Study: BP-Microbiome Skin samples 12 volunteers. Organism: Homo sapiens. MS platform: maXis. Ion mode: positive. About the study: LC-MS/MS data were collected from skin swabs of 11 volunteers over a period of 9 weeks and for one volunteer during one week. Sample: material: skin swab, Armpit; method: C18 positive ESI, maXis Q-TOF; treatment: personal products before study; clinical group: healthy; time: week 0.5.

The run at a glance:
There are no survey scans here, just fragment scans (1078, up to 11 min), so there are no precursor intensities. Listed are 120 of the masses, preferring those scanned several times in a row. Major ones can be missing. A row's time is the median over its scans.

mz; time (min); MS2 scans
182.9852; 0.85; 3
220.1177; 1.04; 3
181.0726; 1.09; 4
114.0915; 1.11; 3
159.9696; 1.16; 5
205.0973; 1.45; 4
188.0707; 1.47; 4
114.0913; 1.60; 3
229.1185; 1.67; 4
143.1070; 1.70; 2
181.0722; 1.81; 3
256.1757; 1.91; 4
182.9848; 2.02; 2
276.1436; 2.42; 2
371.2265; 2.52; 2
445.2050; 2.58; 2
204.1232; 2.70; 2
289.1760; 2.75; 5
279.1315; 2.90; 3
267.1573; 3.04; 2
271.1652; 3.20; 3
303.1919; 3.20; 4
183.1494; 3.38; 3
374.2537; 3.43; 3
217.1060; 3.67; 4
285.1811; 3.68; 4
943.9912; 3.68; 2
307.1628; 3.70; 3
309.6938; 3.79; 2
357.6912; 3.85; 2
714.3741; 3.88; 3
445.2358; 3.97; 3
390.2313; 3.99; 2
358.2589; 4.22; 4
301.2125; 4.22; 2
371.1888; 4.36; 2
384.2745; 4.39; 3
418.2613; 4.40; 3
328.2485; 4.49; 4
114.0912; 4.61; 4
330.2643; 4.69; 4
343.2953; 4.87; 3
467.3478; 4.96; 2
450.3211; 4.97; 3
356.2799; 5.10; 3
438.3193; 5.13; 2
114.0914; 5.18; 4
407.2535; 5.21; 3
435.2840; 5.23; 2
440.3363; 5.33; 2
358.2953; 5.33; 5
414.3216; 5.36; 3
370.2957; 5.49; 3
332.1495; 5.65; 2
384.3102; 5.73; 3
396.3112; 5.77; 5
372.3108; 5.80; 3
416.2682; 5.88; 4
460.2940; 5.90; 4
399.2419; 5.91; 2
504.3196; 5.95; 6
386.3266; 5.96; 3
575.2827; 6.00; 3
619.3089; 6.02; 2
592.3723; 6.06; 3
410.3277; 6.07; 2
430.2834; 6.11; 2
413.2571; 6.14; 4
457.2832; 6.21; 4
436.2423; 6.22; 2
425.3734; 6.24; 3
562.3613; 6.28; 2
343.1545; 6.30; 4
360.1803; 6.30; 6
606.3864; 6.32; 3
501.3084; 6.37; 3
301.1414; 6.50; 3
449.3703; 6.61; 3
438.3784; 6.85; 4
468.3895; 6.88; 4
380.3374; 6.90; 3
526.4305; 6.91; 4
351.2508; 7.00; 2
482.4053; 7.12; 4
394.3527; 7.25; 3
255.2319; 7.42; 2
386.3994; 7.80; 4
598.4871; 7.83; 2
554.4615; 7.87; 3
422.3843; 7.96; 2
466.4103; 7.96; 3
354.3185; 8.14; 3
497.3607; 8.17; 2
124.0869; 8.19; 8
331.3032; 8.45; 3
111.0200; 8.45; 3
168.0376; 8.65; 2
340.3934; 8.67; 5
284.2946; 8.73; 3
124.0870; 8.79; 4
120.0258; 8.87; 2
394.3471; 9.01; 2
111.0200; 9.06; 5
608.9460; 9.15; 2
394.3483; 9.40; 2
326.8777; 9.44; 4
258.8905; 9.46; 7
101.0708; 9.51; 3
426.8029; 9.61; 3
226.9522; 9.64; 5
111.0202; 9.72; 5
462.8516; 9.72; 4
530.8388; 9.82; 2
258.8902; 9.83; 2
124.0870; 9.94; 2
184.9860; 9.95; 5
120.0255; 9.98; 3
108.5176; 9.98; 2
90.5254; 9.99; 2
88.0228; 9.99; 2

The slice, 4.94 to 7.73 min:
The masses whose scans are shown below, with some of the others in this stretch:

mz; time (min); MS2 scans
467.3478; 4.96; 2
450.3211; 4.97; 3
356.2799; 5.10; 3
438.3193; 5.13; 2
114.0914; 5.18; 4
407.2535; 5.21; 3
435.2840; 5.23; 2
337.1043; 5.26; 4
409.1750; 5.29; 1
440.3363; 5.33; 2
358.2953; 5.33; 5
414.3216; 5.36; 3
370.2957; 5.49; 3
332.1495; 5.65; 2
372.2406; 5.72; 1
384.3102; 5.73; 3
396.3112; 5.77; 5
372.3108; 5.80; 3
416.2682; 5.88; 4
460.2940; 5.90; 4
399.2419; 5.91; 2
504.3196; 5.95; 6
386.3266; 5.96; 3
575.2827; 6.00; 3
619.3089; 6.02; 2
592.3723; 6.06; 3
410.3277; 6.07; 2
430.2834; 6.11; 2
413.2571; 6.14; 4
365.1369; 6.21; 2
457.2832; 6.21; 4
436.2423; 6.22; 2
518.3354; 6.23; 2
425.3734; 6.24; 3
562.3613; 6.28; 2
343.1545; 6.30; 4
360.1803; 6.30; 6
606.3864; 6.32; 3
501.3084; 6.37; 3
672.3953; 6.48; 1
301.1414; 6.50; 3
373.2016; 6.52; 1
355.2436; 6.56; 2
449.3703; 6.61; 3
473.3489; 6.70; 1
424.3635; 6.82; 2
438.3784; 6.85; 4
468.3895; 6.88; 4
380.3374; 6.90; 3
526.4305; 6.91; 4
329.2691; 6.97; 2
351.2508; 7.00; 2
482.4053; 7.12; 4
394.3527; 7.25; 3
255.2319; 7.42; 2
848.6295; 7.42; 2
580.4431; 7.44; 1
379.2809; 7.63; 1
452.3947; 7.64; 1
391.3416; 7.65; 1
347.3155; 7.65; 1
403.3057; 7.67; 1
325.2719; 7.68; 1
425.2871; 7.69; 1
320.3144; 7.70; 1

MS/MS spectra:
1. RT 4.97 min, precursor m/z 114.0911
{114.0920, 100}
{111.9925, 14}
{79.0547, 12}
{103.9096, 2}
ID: Composition C6H12NO+; not identified further.

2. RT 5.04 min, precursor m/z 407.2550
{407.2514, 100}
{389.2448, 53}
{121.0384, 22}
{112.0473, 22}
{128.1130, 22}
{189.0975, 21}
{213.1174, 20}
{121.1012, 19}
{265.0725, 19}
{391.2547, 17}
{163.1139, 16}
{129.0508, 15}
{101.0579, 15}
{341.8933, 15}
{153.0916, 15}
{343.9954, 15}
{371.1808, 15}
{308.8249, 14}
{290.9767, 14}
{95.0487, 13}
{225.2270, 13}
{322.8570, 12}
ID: Neutral losses: H2O to 389.2448. Small ions: 121.1012 C9H13+.

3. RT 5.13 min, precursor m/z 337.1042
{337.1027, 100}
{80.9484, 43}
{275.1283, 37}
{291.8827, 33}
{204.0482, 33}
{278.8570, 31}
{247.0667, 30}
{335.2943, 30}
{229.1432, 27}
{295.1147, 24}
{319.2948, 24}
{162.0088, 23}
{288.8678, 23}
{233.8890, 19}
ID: Ion formula probably C18H18NaO5+. Another ion of the same compound would help confirm this. Some main peaks are unassigned, so the spectrum may be mixed.

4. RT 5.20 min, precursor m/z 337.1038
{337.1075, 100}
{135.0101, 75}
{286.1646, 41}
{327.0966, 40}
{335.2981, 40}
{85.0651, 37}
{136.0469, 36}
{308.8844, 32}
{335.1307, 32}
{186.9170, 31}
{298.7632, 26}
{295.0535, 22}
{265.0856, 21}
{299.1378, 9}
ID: Ion formula probably C18H18NaO5+. Another ion of the same compound would help confirm this. Some main peaks are unassigned, so the spectrum may be mixed.

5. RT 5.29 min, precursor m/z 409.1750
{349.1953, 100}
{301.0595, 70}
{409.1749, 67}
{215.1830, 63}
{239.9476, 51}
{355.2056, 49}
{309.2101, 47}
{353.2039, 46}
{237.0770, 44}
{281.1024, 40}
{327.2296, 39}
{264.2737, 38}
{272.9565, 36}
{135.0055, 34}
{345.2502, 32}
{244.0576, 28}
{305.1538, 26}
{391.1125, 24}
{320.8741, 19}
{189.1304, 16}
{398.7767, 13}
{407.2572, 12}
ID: Ion formula probably C21H26N2NaO5+. Another ion of the same compound would help confirm this. Some main peaks are unassigned, so the spectrum may be mixed.

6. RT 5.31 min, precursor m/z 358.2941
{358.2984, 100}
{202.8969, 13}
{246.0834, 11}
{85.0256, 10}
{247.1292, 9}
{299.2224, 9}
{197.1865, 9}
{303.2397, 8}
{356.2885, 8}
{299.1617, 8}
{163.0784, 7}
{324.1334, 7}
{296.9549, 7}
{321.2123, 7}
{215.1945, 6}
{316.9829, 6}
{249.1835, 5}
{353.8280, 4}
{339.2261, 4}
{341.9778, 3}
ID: Ion formula probably C20H40NO4+. A better scan would help confirm this.

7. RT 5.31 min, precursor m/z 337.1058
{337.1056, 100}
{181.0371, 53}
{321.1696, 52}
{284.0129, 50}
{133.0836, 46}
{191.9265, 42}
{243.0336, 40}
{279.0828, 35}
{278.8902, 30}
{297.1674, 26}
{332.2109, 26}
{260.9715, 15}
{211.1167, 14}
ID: Ion formula probably C18H18NaO5+. Another ion of the same compound would help confirm this. Some main peaks are unassigned, so the spectrum may be mixed.

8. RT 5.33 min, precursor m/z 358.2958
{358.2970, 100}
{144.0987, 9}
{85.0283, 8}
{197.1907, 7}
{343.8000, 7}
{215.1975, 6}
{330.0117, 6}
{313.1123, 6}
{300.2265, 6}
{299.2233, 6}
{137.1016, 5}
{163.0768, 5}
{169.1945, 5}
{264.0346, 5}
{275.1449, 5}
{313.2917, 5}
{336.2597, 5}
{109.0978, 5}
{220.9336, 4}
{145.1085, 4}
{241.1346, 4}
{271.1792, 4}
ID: Ion formula probably C20H40NO4+. A better scan would help confirm this.

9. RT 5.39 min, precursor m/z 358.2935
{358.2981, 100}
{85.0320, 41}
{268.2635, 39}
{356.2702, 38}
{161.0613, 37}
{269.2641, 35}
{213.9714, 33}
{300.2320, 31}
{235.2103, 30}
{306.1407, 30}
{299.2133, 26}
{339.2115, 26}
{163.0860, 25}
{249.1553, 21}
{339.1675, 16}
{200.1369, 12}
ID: Ion formula probably C20H40NO4+. A better scan would help confirm this. Some main peaks are unassigned, so the spectrum may be mixed.

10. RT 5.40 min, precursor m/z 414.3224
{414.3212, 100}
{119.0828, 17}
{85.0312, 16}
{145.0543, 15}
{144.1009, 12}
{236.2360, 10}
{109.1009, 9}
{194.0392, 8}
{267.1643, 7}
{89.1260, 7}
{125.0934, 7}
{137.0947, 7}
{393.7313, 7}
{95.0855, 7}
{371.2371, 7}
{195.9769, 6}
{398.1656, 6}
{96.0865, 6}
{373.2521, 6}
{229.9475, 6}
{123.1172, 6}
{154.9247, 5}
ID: Ion formula probably C23H44NO5+. The call may need more than this one scan.

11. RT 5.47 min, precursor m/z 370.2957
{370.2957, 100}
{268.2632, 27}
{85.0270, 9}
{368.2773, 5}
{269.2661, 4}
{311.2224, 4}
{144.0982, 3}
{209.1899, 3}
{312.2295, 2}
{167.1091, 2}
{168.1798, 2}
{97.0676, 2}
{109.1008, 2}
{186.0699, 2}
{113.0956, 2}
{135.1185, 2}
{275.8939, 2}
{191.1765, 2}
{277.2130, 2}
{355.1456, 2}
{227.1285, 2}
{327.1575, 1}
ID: Tentatively the lipid CAR 14:1 (C21H40NO4, [M]+).
Peak assignments: 370.2957 C21H40NO4+ (precursor); 311.2224 C18H31O4+ (C3H9N lost); 268.2632 C17H34NO+ (C4H6O3 lost); 227.1285 C12H19O4+ (C9H21N lost); 209.1899 C14H25O+ (C7H15NO3 lost); 113.0956 C7H13O+; 109.1008 C8H13+; 85.0270 C4H5O2+

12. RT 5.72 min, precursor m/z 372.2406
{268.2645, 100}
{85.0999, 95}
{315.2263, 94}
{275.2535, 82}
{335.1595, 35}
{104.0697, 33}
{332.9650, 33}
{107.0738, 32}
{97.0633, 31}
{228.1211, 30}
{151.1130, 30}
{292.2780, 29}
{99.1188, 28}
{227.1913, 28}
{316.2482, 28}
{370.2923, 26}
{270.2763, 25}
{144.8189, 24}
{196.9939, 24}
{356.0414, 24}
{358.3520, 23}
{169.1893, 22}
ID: Small ions: 151.1130 C10H15O+, 104.0697 C4H10NO2+, 85.0999 C6H13+.

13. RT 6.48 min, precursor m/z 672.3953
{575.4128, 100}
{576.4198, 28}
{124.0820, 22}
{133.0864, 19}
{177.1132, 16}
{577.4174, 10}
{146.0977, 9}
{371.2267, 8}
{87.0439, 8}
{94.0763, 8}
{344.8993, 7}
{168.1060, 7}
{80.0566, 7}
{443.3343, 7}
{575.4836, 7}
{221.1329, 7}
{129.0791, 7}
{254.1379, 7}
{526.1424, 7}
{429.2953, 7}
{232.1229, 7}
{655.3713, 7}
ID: Small ions: 87.0439 C4H7O2+.

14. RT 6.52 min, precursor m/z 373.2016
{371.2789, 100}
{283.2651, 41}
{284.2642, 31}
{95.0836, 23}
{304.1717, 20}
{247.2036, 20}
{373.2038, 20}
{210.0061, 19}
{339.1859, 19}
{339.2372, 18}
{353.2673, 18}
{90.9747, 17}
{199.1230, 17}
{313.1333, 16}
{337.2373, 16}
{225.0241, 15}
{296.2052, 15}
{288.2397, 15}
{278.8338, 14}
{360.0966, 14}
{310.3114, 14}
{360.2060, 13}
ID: Ion formula probably C20H30NaO5+. Another ion of the same compound would help confirm this. Some main peaks are unassigned, so the spectrum may be mixed.

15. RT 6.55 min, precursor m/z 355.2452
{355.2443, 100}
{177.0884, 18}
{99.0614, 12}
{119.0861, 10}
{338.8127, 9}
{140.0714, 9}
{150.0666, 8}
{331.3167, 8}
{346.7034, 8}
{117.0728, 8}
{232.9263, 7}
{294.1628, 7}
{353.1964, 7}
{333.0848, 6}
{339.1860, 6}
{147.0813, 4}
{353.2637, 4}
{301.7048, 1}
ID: Small ions: 140.0714 C7H10NO2+, 119.0861 C9H11+.

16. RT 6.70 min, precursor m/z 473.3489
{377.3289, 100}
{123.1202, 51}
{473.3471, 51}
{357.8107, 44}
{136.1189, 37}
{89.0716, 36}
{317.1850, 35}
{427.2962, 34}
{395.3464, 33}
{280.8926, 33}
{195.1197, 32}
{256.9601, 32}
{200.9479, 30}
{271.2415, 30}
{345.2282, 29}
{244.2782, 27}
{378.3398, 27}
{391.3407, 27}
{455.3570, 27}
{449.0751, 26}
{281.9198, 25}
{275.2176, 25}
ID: Ion formula probably C24H50NaO7+. Another ion of the same compound would help confirm this. Some main peaks are unassigned, so the spectrum may be mixed.

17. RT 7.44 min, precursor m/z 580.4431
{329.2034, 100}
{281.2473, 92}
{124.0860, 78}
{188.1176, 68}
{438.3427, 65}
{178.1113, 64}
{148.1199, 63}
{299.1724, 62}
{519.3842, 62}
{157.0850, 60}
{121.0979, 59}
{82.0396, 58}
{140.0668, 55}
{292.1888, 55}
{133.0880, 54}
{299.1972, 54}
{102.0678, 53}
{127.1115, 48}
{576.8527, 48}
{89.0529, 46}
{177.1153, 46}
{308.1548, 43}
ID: Not annotated.

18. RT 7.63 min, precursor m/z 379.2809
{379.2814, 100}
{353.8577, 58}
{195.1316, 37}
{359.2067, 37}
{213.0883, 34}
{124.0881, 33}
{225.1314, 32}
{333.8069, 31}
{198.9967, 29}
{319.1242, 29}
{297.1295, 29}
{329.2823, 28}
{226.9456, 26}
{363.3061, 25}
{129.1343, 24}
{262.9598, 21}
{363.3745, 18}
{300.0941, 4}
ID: Composition C21H40NaO4+; not identified further. Another ion of the same compound would help confirm this. Some main peaks are unassigned, so the spectrum may be mixed.

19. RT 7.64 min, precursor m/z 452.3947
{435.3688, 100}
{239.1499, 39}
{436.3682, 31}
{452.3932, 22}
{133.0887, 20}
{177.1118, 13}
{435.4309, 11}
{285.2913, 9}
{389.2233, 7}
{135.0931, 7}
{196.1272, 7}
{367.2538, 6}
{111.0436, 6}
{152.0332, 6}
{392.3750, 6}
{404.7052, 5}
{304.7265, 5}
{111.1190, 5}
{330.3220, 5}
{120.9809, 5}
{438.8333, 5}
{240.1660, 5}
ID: [M+NH4]+ of C24H50O6; a weak lead is CCCCCCCCCCCCCCOCCOCCOCCOCCOCCO or something close to it. A better scan would help confirm this.
Peak assignments: 452.3932 C24H54NO6+ (precursor); 435.3688 C24H51O6+ (NH3 lost); 239.1499 C10H23O6+; 111.0436 C6H7O2+

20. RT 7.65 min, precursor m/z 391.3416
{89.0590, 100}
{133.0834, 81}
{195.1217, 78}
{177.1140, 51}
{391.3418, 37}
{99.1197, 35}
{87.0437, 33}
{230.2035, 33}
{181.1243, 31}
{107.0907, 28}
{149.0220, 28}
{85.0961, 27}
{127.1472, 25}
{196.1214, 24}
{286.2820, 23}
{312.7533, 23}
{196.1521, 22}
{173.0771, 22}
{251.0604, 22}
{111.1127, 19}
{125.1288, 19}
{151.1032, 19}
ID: Likely formula C22H46O5 ([M+H]+, ion C22H47O5+). Some main peaks are unassigned, so the spectrum may be mixed.

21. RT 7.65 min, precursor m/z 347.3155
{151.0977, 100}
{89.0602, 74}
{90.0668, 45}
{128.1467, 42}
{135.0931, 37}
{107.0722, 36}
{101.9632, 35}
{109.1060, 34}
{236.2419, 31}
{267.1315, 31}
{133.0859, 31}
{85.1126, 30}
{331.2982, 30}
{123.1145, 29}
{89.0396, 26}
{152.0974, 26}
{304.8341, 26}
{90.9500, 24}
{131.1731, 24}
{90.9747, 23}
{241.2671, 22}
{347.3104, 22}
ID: Composition C20H43O4+; not identified further. A better scan would help confirm this. Some main peaks are unassigned, so the spectrum may be mixed.

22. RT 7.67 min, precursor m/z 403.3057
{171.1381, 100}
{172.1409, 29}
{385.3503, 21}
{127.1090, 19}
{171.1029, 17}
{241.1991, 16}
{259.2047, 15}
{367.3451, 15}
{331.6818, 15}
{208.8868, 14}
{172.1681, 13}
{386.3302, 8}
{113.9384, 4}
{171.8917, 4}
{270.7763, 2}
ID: Ion formula probably C22H43O6+.

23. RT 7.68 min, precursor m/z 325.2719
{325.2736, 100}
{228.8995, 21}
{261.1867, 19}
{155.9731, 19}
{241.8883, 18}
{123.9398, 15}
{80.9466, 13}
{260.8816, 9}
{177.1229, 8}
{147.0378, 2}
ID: Ion formula probably C20H37O3+. A better scan would help confirm this.

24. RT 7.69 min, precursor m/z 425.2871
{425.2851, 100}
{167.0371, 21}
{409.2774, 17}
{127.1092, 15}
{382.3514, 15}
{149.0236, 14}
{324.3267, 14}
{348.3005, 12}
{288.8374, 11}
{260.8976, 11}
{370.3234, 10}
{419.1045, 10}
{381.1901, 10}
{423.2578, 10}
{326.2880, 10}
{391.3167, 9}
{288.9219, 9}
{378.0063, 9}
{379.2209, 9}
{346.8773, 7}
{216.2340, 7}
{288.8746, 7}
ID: Ion formula probably C22H42NaO6+. Another ion of the same compound would help confirm this.

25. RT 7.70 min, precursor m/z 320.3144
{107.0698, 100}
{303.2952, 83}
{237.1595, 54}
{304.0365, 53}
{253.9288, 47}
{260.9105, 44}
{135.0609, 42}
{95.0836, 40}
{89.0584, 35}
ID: Composition C18H42NO3+; not identified further. A better scan would help confirm this. Some main peaks are unassigned, so the spectrum may be mixed.

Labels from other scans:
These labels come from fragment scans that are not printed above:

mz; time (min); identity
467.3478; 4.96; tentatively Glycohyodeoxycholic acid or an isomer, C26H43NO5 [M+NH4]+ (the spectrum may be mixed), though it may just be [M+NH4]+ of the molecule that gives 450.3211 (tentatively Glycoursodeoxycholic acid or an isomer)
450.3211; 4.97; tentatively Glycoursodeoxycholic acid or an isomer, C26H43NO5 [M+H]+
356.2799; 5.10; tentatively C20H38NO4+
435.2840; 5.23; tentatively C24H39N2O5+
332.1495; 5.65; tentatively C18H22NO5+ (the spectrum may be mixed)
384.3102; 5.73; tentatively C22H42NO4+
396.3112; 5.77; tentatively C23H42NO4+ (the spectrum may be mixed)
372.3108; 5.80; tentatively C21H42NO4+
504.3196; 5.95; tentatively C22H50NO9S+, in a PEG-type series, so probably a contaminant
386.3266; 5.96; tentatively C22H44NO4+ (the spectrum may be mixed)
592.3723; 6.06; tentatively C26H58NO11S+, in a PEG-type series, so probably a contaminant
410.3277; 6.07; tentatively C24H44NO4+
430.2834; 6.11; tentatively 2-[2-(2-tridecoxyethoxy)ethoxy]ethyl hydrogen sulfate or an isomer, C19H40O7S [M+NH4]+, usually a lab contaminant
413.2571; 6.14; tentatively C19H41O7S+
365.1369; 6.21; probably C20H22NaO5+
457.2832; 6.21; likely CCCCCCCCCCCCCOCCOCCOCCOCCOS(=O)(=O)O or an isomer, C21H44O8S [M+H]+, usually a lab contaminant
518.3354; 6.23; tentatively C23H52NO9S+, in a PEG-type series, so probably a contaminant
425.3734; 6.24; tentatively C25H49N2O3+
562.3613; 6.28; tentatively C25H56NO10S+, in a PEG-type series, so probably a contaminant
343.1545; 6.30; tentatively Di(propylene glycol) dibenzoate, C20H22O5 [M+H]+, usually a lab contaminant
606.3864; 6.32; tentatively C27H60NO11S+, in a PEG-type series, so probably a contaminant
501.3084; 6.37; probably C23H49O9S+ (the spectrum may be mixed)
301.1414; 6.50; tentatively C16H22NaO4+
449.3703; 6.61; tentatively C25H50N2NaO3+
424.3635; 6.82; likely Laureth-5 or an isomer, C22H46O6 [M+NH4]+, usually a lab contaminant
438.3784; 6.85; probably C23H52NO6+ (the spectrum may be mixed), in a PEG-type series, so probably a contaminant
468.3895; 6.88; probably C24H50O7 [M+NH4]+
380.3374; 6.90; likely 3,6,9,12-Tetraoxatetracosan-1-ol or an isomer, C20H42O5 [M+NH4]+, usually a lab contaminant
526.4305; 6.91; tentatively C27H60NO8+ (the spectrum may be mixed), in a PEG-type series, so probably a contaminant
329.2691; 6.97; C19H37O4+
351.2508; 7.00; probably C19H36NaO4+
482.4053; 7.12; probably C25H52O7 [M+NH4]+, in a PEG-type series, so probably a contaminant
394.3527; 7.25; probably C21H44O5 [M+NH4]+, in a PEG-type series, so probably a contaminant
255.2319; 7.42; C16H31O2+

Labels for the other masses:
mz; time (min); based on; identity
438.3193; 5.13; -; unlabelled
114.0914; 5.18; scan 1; probably C6H12NO+
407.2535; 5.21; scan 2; unlabelled
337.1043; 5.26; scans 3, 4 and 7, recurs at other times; tentatively C18H18NaO5+ (the spectrum may be mixed) (perhaps background, or a peak's tail)
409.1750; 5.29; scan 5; tentatively C21H26N2NaO5+ (the spectrum may be mixed)
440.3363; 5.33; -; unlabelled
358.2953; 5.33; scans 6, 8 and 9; tentatively C20H40NO4+
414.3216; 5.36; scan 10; tentatively C23H44NO5+
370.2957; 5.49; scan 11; tentatively CAR 14:1, C21H40NO4 [M]+
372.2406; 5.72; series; likely a PEG-type polymer or detergent, one of a series 44.026 Da apart in neutral mass
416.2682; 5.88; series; likely a PEG-type polymer or detergent, one of a series 44.026 Da apart in neutral mass
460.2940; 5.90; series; likely a PEG-type polymer or detergent, one of a series 44.026 Da apart in neutral mass
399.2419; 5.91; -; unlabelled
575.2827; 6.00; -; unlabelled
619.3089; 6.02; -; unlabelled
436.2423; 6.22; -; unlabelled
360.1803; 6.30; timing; probably [M+NH4]+ of the molecule that gives 343.1545 (tentatively Di(propylene glycol) dibenzoate), usually a lab contaminant
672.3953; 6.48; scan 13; unlabelled
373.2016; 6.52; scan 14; tentatively C20H30NaO5+ (the spectrum may be mixed)
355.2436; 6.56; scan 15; unlabelled
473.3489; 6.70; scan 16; tentatively C24H50NaO7+ (the spectrum may be mixed)
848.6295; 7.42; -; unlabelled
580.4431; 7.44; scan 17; unlabelled
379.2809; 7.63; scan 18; probably C21H40NaO4+ (the spectrum may be mixed)
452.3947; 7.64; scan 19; tentatively CCCCCCCCCCCCCCOCCOCCOCCOCCOCCO or an isomer, C24H50O6 [M+NH4]+, usually a lab contaminant
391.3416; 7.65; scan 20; probably C22H46O5 [M+H]+ (the spectrum may be mixed), in a PEG-type series, so probably a contaminant
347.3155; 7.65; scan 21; probably C20H43O4+ (the spectrum may be mixed), in a PEG-type series, so probably a contaminant
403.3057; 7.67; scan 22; tentatively C22H43O6+
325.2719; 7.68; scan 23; tentatively C20H37O3+
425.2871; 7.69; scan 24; tentatively C22H42NaO6+
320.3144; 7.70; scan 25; probably C18H42NO3+ (the spectrum may be mixed)

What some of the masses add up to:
- At 6.30 min, 2 masses probably come from one molecule, tentatively Di(propylene glycol) dibenzoate (C20H22O5), usually a lab contaminant: 343.1545 [M+H]+ and 360.1803 [M+NH4]+.